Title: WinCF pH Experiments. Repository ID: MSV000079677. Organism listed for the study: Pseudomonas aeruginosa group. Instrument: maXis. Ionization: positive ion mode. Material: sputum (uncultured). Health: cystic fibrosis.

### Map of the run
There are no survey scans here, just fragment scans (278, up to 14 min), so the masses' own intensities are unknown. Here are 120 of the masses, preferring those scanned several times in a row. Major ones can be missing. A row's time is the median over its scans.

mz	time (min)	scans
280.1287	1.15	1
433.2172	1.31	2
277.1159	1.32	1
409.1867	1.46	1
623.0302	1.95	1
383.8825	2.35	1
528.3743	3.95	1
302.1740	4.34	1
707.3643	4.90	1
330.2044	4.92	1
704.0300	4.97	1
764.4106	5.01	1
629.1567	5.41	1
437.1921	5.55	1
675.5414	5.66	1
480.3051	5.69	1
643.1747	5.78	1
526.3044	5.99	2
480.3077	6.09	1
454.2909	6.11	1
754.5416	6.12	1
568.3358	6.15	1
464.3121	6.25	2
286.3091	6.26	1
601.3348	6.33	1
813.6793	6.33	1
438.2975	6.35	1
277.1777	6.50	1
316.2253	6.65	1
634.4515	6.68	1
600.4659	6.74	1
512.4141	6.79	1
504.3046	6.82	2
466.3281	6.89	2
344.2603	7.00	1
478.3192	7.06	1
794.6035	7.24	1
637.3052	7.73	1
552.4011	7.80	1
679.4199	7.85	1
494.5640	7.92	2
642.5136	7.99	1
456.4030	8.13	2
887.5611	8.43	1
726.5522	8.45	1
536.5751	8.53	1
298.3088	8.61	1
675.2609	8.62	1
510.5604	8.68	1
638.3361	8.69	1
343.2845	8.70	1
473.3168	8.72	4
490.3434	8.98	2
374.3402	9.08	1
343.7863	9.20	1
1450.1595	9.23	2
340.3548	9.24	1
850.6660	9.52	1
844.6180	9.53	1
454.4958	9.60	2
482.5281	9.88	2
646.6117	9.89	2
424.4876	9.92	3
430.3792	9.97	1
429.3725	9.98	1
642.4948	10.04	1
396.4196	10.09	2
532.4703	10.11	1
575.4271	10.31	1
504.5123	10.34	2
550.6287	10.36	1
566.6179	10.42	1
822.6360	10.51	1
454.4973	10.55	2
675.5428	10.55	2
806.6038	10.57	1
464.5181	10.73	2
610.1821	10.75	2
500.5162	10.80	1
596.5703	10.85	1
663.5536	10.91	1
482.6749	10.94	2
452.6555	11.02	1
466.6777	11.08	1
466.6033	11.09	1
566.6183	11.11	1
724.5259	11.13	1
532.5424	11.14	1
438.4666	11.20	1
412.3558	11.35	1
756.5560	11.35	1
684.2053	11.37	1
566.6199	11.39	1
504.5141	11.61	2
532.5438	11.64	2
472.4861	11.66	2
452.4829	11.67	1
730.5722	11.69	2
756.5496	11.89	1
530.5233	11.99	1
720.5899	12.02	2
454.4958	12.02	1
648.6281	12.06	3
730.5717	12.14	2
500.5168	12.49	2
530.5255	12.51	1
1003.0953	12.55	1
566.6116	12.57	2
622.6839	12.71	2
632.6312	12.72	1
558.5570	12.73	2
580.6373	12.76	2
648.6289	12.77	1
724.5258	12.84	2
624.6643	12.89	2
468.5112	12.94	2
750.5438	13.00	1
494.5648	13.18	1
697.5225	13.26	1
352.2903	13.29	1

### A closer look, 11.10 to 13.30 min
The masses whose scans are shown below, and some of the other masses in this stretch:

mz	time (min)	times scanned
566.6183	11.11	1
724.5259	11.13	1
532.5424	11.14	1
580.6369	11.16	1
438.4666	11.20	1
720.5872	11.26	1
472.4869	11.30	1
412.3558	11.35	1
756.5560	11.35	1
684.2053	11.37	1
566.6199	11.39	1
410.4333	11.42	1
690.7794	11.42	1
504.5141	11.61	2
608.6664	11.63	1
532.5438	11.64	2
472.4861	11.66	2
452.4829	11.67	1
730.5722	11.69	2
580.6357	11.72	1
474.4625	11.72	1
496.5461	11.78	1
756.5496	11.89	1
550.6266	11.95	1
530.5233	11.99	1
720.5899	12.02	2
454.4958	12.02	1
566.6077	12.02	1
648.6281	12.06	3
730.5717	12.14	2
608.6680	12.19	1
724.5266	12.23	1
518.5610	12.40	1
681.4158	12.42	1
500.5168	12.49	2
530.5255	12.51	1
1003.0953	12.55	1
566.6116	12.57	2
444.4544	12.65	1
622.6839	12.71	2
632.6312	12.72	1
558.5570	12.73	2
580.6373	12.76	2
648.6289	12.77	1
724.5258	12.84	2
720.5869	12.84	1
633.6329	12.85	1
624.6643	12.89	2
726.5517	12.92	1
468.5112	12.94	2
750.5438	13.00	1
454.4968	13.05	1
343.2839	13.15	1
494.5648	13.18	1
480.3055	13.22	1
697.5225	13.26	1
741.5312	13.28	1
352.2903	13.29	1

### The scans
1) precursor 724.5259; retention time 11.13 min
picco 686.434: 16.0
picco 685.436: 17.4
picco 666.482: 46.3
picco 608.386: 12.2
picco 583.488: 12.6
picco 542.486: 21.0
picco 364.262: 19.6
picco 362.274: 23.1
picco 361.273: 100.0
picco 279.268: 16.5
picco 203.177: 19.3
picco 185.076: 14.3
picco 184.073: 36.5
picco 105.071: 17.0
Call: The ion is C41H75NO7P+. Class: Glycerophospholipids.
Peak formulas, by exact mass: 279.268 C19H35O+; 361.273 C23H37O3+; 608.386 C34H57O7P+•; 666.482 C38H69NO6P+

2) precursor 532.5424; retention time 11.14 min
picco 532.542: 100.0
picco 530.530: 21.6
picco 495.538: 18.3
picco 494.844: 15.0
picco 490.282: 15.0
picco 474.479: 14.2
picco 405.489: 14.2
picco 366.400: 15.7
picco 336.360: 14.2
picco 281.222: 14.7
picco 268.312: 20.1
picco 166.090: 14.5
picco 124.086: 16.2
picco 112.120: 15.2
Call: Ion formula probably C34H71NNaO+. This ion alone may not settle the call.

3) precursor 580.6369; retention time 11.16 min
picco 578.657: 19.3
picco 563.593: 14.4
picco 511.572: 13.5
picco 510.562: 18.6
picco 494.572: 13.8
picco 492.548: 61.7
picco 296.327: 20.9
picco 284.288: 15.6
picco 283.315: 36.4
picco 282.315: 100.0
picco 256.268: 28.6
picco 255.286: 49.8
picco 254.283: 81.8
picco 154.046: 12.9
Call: Ion formula probably C39H82NO+. This scan alone may not settle the call.
Peak formulas, by exact mass: 254.283 C17H36N+; 282.315 C19H40N+; 492.548 C34H70N+; 510.562 C34H72NO+

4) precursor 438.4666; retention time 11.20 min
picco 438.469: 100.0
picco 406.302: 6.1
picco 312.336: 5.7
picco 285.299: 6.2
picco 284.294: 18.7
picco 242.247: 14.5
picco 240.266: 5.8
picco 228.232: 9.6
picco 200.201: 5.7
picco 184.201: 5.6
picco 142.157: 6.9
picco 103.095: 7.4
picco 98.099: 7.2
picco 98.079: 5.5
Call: Ion formula probably C29H60NO+.

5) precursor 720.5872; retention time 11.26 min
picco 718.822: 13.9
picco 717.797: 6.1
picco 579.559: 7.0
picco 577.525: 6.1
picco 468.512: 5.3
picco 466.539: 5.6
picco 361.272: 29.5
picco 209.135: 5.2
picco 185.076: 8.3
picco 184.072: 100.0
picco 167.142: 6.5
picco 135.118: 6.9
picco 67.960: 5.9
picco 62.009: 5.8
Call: [M+H]+ of PC O-32:0, C40H82NO7P (rule-based lipid annotation). Sum composition; the individual chains are not resolved.
Peak formulas, by exact mass: 167.142 C11H19O+; 361.272 C23H37O3+; 468.512 C31H66NO+

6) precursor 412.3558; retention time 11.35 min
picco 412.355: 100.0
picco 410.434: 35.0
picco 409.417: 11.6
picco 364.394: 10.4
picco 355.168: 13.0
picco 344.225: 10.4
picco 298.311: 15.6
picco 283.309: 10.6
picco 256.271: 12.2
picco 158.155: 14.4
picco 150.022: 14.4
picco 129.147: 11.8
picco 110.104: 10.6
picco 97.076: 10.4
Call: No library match. Formula: undetermined. Fragments with one fitting formula: 97.076 C5H9N2+.

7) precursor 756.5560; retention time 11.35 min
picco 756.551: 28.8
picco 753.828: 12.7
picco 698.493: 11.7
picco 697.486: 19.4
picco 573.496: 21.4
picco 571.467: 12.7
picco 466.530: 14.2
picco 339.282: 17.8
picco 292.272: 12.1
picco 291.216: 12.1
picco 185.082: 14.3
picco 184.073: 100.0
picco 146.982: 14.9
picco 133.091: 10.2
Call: Ion formula probably C42H79NO8P+. Class: Glycerophospholipids.
Peak formulas, by exact mass: 185.082 C9H13O4+; 291.216 C15H31O5+; 756.551 C42H79NO8P+ precursor

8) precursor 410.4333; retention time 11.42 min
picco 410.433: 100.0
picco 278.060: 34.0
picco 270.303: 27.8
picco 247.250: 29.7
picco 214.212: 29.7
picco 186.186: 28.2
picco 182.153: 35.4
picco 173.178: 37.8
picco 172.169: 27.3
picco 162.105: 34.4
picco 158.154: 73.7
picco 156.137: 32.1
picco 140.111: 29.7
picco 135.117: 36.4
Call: Ion formula probably C27H56NO+. This scan alone may not settle the call.

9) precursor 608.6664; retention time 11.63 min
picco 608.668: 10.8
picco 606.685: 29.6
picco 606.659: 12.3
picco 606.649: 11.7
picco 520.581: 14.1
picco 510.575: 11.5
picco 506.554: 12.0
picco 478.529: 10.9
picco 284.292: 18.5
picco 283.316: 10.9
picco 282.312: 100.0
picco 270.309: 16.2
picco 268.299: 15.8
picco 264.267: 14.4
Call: Ion formula probably C41H86NO+. This scan alone may not settle the call. Some main peaks are unassigned, so the spectrum may be mixed.

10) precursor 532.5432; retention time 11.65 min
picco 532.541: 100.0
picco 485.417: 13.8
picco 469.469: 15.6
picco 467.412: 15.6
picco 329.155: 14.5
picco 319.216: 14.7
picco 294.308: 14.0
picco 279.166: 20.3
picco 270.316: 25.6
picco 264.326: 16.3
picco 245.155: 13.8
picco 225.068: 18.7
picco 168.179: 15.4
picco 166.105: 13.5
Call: The ion is C34H71NNaO+. This ion alone may not settle the call. Some main peaks are unassigned, so the spectrum may be mixed.

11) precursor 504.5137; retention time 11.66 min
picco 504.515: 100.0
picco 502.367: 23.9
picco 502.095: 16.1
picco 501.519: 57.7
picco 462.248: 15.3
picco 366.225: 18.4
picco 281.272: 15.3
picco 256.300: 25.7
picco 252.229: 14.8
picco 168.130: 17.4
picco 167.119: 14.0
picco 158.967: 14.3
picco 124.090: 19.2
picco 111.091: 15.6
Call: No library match. Formula: undetermined. Fragments with one fitting formula: 167.119 C9H15N2O+, 111.091 C6H11N2+.

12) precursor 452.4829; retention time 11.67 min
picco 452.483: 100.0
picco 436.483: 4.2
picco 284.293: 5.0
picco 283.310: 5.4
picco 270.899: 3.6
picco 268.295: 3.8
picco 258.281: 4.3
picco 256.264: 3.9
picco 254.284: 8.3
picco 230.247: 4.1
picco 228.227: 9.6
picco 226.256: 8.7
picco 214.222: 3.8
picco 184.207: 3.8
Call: Ion formula probably C30H62NO+. This scan alone may not settle the call.

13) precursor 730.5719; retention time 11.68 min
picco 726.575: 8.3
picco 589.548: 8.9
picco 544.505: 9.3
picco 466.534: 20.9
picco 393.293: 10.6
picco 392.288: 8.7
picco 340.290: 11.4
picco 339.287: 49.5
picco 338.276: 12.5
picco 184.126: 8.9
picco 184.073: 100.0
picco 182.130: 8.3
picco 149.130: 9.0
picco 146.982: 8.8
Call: Ion formula probably C41H81NO7P+. Class: Glycerophospholipids.
Peak formulas, by exact mass: 466.534 C32H68N+

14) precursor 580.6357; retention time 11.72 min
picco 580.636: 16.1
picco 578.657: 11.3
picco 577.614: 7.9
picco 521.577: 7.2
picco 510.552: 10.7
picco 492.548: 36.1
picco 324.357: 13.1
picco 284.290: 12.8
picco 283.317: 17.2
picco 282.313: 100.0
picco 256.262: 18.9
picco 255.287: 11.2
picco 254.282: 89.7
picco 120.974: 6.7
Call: Ion formula probably C39H82NO+. This scan alone may not settle the call.

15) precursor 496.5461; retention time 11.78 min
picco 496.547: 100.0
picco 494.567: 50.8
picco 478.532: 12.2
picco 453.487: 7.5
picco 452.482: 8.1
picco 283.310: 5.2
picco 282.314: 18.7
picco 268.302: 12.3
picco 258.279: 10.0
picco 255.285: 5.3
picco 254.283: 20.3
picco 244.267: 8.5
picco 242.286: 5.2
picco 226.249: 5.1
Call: Ion formula probably C33H70NO+. This scan alone may not settle the call.

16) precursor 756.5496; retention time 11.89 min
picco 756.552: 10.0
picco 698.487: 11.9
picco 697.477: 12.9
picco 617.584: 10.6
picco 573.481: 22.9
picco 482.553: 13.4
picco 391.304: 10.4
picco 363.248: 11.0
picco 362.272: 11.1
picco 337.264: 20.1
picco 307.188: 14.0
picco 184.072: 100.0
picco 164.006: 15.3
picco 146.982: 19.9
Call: Ion formula probably C42H79NO8P+. This scan alone may not settle the call.
Peak formulas, by exact mass: 307.188 C18H27O4+; 617.584 C41H77O3+; 697.477 C39H70O8P+; 698.487 C39H71O8P+•; 756.552 C42H79NO8P+ precursor

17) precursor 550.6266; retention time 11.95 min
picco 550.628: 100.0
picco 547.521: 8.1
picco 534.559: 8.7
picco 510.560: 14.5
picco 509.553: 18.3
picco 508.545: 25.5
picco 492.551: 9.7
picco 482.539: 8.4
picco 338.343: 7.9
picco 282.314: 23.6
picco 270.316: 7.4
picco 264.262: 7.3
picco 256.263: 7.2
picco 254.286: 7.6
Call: Ion formula probably C38H80N+. This scan alone may not settle the call.

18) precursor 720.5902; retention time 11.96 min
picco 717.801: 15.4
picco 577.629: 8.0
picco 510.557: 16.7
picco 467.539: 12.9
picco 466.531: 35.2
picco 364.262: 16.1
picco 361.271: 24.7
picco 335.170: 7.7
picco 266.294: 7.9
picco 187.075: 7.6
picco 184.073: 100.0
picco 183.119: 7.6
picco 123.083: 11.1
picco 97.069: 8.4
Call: Level 3: PC O-32:0 | C40H82NO7P | [M+H]+.
Peak formulas, by exact mass: 187.075 C12H11O2+; 361.271 C23H37O3+; 466.531 C32H68N+; 510.557 C34H72NO+

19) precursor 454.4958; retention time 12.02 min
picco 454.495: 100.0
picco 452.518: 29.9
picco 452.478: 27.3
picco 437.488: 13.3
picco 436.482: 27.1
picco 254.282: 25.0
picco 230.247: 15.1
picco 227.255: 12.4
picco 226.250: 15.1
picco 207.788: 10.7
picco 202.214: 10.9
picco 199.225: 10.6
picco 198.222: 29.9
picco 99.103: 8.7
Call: Ion formula probably C30H64NO+. This scan alone may not settle the call.

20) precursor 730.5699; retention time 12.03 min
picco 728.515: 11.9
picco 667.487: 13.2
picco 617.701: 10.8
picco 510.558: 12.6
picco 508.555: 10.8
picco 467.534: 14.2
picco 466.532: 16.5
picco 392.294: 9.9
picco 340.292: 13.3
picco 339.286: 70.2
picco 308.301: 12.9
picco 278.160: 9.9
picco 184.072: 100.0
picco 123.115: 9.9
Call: Ion formula probably C41H81NO7P+. This scan alone may not settle the call.

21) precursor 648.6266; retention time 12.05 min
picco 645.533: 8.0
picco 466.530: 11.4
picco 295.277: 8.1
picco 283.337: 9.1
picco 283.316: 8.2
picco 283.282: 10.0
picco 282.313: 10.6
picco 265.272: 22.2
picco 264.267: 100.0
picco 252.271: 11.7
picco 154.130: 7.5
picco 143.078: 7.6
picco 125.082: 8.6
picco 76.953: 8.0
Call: ceramide; Cer 18:1;O2/24:1; C42H81NO3; [M+H]+. Double-bond positions are not determined.
Peak formulas, by exact mass: 264.267 C18H34N+; 283.337 C20H43+

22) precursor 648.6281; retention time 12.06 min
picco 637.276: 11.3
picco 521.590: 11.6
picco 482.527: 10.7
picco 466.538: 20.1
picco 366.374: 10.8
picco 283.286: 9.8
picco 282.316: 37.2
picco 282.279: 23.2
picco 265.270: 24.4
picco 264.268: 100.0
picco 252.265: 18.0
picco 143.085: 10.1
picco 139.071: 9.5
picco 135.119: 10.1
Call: ceramide; Cer 18:1;O2/24:1; C42H81NO3; [M+H]+.
Peak formulas, by exact mass: 143.085 C11H11+; 264.268 C18H34N+; 282.279 C18H36NO+; 282.316 C19H40N+; 366.374 C24H48NO+; 482.527 C32H68NO+

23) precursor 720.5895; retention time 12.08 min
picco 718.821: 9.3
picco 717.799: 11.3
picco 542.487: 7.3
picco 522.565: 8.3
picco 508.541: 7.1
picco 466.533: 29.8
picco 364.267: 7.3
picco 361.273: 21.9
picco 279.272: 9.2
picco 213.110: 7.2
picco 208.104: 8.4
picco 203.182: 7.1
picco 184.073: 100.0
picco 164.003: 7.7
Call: Lipid: PC O-32:0 (C40H82NO7P, [M+H]+).
Peak formulas, by exact mass: 213.110 C11H17O4+; 361.273 C23H37O3+; 466.533 C32H68N+

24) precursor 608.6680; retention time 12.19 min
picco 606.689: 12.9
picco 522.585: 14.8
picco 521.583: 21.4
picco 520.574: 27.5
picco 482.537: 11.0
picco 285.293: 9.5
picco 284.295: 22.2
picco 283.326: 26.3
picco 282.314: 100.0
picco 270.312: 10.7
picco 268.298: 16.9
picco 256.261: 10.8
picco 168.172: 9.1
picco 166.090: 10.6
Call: Ion formula probably C41H86NO+. This scan alone may not settle the call.

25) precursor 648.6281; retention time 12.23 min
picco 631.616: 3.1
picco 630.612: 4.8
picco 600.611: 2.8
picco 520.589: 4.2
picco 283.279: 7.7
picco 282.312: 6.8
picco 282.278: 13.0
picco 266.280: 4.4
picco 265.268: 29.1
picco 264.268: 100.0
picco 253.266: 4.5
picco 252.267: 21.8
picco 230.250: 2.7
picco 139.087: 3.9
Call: Cer 18:1;O2/24:1, C42H81NO3, [M+H]+; ceramide by its class-specific fragments.
Peak formulas, by exact mass: 252.267 C17H34N+; 264.268 C18H34N+; 282.278 C18H36NO+

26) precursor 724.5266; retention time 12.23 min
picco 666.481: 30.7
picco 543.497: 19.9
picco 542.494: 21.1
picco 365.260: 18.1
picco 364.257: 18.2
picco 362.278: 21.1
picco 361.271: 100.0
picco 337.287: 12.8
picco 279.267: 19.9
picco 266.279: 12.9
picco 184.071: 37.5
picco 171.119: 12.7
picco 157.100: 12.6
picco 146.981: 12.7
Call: The ion is C41H75NO7P+. Class: Glycerophospholipids.
Peak formulas, by exact mass: 279.267 C19H35O+; 361.271 C23H37O3+; 542.494 C36H64NO2+; 666.481 C38H69NO6P+

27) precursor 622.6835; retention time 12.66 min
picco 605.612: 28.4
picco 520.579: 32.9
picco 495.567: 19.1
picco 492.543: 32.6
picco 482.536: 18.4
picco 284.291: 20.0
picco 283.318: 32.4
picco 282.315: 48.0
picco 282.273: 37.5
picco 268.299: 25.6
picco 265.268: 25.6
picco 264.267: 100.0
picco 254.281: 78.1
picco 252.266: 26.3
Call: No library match. Formula: undetermined.

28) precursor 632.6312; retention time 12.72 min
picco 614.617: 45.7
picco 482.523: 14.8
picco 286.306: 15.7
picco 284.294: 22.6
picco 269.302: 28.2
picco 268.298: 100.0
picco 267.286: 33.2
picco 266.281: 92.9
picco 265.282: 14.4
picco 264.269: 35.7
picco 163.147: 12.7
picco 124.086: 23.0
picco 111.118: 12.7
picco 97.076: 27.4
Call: [M+H-H2O]+ of Cer 18:1;O2/24:0, C42H83NO3 (rule-based lipid annotation).
Peak formulas, by exact mass: 264.269 C18H34N+; 268.298 C18H38N+; 284.294 C18H38NO+

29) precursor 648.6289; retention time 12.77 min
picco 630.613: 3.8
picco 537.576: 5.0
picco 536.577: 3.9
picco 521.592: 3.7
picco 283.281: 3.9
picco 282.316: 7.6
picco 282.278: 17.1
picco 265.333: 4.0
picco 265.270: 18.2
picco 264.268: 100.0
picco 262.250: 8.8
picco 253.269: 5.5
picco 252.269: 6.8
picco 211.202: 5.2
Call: [M+H]+ of Cer 18:1;O2/24:1, C42H81NO3 (rule-based lipid annotation).
Peak formulas, by exact mass: 252.269 C17H34N+; 264.268 C18H34N+; 282.278 C18H36NO+; 282.316 C19H40N+

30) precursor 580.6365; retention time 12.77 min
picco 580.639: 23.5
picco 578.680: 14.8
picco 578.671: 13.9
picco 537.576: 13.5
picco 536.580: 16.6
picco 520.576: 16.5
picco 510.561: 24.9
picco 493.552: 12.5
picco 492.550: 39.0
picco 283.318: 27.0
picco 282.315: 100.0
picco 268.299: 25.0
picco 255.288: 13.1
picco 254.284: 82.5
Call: Ion formula probably C39H82NO+. This scan alone may not settle the call.
Peak formulas, by exact mass: 254.284 C17H36N+; 268.299 C18H38N+; 282.315 C19H40N+; 492.550 C34H70N+; 510.561 C34H72NO+; 580.639 C39H82NO+ precursor

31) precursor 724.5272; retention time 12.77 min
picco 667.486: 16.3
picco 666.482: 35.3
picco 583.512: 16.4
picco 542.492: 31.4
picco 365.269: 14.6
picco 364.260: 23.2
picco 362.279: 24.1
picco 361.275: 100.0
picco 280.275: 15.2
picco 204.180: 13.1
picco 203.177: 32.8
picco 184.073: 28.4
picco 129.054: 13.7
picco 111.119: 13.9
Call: The ion is C41H75NO7P+. Class: Glycerophospholipids.
Peak formulas, by exact mass: 129.054 C6H9O3+; 361.275 C23H37O3+; 364.260 C18H39NO4P+; 365.269 C22H37O4+; 542.492 C36H64NO2+; 583.512 C39H67O3+; 666.482 C38H69NO6P+

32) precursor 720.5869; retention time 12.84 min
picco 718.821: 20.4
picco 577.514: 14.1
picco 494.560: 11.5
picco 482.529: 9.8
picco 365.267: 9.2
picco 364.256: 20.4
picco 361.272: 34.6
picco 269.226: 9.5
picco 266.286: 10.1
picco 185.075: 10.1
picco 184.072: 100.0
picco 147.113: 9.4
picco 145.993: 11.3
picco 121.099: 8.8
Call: [M+H]+ of PC O-32:0, C40H82NO7P (rule-based lipid annotation).
Peak formulas, by exact mass: 269.226 C20H29+; 361.272 C23H37O3+; 365.267 C22H37O4+; 482.529 C32H68NO+

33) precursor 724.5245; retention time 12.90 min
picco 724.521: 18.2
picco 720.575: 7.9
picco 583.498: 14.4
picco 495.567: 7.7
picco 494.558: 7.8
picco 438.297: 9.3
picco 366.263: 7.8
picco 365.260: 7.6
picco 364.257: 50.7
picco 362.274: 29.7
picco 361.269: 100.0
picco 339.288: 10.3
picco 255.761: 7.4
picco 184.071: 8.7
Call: Ion formula probably C41H75NO7P+. Some main peaks are unassigned, so the spectrum may be mixed.

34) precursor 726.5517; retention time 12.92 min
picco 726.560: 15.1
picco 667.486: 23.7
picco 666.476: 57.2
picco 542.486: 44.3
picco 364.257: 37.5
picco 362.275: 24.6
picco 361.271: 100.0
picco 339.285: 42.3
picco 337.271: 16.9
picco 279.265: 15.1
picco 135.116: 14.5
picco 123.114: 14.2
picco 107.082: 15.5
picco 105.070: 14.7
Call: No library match. Formula: undetermined. Fragments with one fitting formula: 105.070 C8H9+.

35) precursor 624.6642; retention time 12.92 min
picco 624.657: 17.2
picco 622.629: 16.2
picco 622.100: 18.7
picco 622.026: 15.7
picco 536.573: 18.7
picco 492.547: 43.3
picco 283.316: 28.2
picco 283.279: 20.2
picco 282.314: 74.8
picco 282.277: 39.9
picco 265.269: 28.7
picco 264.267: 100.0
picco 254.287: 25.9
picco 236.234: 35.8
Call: Ion formula probably C41H86NO2+.

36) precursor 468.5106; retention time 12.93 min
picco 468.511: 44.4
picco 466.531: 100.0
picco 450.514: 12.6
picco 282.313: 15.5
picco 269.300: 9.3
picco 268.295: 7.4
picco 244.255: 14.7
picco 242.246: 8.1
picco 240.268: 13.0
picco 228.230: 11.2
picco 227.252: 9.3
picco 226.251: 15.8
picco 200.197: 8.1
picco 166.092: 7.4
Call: Ion formula probably C31H66NO+. This scan alone may not settle the call. Some main peaks are unassigned, so the spectrum may be mixed.

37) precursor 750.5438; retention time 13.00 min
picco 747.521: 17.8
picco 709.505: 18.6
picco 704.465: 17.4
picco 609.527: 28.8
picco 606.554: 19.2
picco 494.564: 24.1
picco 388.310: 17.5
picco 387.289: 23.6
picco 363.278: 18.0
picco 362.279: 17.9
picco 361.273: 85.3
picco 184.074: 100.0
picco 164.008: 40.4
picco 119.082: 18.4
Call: Ion formula probably C43H77NO7P+. Class: Glycerophospholipids.
Peak formulas, by exact mass: 361.273 C23H37O3+; 387.289 C25H39O3+; 494.564 C34H72N+; 609.527 C41H69O3+; 709.505 C40H72NO7P+•

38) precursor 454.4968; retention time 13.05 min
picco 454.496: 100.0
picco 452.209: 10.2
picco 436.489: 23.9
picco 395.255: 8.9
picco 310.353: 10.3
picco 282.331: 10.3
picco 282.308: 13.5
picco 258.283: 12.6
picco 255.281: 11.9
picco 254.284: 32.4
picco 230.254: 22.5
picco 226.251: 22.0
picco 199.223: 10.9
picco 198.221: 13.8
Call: Ion formula probably C30H64NO+. This scan alone may not settle the call.

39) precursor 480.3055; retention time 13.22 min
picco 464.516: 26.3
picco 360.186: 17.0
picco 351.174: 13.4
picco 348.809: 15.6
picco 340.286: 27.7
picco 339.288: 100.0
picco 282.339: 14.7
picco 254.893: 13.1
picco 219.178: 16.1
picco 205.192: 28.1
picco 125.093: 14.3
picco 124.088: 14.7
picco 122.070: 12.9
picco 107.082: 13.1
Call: Ion formula probably C23H47NO7P+. This scan alone may not settle the call.

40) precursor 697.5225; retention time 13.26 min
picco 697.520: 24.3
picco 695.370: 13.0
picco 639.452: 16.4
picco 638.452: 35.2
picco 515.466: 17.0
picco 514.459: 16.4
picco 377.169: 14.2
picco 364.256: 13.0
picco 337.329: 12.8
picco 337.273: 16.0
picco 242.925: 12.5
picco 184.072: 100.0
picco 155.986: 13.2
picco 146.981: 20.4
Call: Ion formula probably C37H75N2NaO6P+. This ion alone may not settle the call.

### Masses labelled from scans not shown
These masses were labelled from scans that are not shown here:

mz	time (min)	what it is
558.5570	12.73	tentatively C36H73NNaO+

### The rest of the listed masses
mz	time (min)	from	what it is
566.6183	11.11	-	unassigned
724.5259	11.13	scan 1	C41H75NO7P+
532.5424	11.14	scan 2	tentatively C34H71NNaO+
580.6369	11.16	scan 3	tentatively C39H82NO+
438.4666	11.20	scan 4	tentatively C29H60NO+
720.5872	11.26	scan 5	PC O-32:0, C40H82NO7P [M+H]+
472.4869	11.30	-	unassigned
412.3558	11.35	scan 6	unassigned
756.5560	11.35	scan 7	tentatively C42H79NO8P+
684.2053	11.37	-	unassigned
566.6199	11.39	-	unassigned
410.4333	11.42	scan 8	tentatively C27H56NO+
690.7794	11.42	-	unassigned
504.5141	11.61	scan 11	unassigned
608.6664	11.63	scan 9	tentatively C41H86NO+ (the spectrum may be mixed)
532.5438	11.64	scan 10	probably C34H71NNaO+ (the spectrum may be mixed)
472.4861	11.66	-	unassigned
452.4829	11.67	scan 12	tentatively C30H62NO+
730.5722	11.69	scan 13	tentatively C41H81NO7P+
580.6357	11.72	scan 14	tentatively C39H82NO+
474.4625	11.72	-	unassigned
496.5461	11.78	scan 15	tentatively C33H70NO+
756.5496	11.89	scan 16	tentatively C42H79NO8P+
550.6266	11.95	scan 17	tentatively C38H80N+
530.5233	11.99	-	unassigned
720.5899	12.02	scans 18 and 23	PC O-32:0, C40H82NO7P [M+H]+
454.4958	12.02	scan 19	tentatively C30H64NO+
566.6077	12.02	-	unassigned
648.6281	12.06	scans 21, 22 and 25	Cer 18:1;O2/24:1, C42H81NO3 [M+H]+
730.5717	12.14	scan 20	tentatively C41H81NO7P+
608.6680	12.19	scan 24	tentatively C41H86NO+
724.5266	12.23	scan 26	C41H75NO7P+
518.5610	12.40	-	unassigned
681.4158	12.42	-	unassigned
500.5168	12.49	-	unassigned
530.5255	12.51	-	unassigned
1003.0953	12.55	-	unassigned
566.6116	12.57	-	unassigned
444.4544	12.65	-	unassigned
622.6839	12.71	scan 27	unassigned
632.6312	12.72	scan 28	Cer 18:1;O2/24:0, C42H83NO3 [M+H-H2O]+
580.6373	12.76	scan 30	tentatively C39H82NO+
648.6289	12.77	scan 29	Cer 18:1;O2/24:1, C42H81NO3 [M+H]+
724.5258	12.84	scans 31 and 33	C41H75NO7P+
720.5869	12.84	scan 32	PC O-32:0, C40H82NO7P [M+H]+
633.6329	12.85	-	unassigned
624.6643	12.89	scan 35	tentatively C41H86NO2+
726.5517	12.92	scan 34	unassigned
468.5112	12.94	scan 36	tentatively C31H66NO+ (the spectrum may be mixed)
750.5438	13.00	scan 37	tentatively C43H77NO7P+
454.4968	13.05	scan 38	tentatively C30H64NO+
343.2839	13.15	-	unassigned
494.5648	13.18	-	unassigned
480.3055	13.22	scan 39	tentatively C23H47NO7P+
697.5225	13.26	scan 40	tentatively C37H75N2NaO6P+
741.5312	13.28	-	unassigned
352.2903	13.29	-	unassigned